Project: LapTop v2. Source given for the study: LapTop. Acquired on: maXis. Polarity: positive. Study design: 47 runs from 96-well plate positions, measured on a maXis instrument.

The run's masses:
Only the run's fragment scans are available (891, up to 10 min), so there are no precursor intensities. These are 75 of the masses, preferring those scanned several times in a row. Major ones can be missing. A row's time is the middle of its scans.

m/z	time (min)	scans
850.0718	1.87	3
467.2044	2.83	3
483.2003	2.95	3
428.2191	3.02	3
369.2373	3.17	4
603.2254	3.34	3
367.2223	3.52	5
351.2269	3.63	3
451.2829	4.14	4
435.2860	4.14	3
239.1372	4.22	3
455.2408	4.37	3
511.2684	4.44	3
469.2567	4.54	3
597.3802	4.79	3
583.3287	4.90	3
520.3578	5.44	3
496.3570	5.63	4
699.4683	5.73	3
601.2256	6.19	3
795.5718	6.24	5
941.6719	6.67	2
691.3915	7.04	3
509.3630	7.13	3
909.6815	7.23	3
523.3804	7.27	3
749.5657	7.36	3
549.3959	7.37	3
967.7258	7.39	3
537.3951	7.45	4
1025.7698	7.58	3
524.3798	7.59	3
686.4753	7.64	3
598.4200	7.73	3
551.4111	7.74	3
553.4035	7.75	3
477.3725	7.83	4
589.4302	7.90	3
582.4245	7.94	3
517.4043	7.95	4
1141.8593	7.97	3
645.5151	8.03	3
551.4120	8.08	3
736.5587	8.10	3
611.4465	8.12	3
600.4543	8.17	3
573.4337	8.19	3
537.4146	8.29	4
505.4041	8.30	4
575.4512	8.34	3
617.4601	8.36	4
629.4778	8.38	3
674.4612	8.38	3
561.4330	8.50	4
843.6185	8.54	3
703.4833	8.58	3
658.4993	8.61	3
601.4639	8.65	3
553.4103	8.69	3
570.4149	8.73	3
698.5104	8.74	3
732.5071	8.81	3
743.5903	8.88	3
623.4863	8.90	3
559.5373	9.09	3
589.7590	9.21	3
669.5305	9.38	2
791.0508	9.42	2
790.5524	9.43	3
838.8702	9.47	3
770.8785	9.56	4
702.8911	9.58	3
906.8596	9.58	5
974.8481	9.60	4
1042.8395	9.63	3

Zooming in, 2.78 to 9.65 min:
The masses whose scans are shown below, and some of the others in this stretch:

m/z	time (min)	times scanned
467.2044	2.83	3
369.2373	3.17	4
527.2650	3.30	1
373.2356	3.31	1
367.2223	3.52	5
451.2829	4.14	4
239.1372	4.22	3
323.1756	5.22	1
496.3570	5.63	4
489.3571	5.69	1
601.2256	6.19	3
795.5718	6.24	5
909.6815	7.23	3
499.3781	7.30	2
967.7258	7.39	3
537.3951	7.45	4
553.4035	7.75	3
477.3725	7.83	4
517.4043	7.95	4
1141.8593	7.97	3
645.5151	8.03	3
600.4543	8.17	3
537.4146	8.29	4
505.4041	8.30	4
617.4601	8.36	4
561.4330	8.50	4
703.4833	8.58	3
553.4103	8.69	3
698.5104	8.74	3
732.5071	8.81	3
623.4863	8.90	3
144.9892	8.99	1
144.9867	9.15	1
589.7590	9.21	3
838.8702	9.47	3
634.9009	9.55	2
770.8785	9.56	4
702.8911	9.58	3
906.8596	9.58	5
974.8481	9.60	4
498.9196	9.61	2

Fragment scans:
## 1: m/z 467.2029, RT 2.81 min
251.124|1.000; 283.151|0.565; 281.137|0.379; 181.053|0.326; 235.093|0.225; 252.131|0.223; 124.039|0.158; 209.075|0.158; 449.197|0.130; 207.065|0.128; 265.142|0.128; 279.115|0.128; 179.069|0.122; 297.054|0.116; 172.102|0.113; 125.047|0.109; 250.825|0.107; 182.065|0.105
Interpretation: Best ion formula, uncertain: C25H32NaO7+. This ion alone may not settle the call.

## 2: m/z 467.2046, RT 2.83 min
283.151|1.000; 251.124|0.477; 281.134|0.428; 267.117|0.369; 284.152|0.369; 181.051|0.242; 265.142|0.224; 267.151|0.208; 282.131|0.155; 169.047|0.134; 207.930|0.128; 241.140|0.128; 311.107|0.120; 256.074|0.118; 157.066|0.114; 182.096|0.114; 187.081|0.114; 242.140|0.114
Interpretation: Best ion formula, uncertain: C25H32NaO7+. This ion alone may not settle the call.

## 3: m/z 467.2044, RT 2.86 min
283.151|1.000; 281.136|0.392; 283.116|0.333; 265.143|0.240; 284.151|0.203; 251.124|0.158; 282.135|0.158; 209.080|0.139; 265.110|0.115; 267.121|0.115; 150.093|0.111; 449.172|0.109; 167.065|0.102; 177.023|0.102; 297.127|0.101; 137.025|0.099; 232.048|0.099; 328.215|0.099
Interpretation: Best ion formula, uncertain: C25H32NaO7+. This ion alone may not settle the call.
Peak formulas, by exact mass:
- 297.127 C22H17O+
- 283.151 C13H24NaO5+
- 283.116 C12H20NaO6+
- 281.136 C13H22NaO5+
- 267.121 C12H20NaO5+
- 265.143 C15H21O4+
- 209.080 C11H13O4+

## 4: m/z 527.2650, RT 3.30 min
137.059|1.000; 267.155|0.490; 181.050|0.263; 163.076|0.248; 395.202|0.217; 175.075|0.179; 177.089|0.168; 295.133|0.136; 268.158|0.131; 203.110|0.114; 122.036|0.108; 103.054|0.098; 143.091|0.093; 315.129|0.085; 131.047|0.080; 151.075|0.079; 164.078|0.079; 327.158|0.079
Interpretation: Best ion formula, uncertain: C30H39O8+.
Peak formulas, by exact mass:
- 395.202 C28H27O2+
- 327.158 C20H23O4+
- 295.133 C19H19O3+
- 181.050 C9H9O4+
- 175.075 C11H11O2+
- 163.076 C10H11O2+
- 151.075 C9H11O2+
- 137.059 C8H9O2+
- 122.036 C7H6O2+•
- 103.054 C8H7+

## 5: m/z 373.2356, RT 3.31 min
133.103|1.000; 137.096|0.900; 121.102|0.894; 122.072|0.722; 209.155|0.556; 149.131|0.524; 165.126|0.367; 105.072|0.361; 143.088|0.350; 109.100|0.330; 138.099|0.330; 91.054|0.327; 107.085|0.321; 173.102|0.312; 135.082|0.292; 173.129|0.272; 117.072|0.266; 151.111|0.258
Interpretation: Best ion formula, uncertain: C21H34NaO4+.

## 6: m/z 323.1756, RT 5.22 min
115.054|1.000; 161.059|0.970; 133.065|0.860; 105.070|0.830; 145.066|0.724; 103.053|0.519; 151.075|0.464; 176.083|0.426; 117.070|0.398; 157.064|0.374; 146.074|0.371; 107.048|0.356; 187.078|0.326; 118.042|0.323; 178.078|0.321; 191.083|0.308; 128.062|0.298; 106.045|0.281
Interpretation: Best ion formula, uncertain: C20H23N2O2+.
Peak formulas, by exact mass:
- 178.078 C14H10+•
- 176.083 C11H12O2+•
- 161.059 C10H9O2+
- 151.075 C9H11O2+
- 145.066 C10H9O+
- 133.065 C9H9O+
- 128.062 C10H8+•
- 117.070 C9H9+
- 115.054 C9H7+
- 107.048 C7H7O+
- 105.070 C8H9+

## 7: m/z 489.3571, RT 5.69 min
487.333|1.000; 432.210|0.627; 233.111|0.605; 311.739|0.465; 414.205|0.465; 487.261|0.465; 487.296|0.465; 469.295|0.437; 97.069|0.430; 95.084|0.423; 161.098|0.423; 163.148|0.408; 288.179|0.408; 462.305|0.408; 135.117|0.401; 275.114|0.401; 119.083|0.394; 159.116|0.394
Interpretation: Best ion formula, uncertain: C30H49O5+.

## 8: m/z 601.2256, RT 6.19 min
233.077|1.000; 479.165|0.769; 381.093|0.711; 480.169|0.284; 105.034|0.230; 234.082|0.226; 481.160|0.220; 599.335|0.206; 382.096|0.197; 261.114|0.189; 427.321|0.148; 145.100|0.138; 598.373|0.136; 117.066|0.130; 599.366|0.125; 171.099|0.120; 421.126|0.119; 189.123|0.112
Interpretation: Best ion formula, uncertain: C29H38NaO12+.

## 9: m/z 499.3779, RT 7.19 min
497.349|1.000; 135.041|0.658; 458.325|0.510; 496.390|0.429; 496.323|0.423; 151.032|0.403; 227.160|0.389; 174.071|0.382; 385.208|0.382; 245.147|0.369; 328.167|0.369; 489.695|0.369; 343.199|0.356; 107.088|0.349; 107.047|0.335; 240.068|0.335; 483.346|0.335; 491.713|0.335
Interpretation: Ion formula C32H51O4+; adduct and structure open. A better scan would help confirm this.

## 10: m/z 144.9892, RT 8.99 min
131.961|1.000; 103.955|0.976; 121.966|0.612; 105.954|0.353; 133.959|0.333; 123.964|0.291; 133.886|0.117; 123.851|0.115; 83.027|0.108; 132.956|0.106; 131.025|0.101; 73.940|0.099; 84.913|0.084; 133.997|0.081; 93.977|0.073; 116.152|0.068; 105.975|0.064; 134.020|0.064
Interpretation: Likely inorganic or metal-containing ion.

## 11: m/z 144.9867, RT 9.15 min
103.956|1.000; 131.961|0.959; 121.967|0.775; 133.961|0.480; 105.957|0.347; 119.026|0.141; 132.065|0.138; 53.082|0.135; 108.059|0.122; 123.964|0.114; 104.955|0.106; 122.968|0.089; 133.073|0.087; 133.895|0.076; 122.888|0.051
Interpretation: Likely inorganic or metal-containing ion.

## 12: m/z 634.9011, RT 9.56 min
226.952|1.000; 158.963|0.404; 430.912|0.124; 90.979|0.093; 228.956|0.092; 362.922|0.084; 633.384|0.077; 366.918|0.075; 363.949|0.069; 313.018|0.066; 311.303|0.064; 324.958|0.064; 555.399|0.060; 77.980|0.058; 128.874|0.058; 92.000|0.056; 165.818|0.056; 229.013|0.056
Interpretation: Likely inorganic or metal-containing ion.

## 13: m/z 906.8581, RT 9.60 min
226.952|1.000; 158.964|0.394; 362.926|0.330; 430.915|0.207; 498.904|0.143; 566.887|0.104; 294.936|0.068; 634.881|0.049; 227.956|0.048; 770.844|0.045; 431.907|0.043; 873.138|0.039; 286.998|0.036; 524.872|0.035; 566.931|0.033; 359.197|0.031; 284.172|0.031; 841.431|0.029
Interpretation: Likely salt cluster ion: C15H19O26Na11K+.

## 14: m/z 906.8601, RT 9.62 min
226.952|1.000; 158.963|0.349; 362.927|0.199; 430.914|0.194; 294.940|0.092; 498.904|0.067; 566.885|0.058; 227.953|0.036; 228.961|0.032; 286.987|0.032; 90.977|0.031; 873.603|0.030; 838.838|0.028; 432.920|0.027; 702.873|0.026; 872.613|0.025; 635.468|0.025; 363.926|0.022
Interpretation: Likely salt cluster ion: C15H19O26Na11K+.

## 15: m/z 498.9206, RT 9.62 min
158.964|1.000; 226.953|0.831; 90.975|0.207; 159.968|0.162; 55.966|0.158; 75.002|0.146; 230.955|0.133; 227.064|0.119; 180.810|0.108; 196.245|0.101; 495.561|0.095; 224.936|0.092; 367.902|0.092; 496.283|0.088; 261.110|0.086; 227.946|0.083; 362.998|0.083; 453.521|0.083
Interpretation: Likely inorganic or metal-containing ion.

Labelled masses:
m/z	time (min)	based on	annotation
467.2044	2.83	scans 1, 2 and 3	tentatively C25H32NaO7+
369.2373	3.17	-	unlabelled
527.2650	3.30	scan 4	tentatively C30H39O8+
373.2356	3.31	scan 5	tentatively C21H34NaO4+
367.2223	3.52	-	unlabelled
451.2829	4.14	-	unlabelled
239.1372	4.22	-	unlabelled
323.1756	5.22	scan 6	tentatively C20H23N2O2+
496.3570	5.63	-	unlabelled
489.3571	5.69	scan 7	tentatively C30H49O5+
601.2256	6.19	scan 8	tentatively C29H38NaO12+
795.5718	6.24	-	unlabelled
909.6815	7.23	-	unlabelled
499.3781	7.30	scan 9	probably C32H51O4+, in a PEG-type series, so probably a contaminant
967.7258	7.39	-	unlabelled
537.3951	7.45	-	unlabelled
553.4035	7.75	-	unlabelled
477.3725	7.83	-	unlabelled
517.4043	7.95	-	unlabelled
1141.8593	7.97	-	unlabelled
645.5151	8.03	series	likely an ethoxylated polymer, in a series 44.026 Da apart in neutral mass
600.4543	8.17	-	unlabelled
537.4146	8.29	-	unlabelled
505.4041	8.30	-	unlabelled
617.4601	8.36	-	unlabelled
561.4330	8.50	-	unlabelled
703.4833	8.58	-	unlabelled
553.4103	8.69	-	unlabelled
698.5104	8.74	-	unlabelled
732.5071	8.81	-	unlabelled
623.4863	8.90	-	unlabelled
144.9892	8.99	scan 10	probably an inorganic or metal-containing ion
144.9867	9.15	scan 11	probably an inorganic or metal-containing ion
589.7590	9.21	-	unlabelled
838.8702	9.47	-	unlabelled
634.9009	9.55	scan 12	probably an inorganic or metal-containing ion
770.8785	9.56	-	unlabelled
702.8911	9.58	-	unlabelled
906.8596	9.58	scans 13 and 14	probably a salt cluster ion
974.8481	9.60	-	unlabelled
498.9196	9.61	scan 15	probably an inorganic or metal-containing ion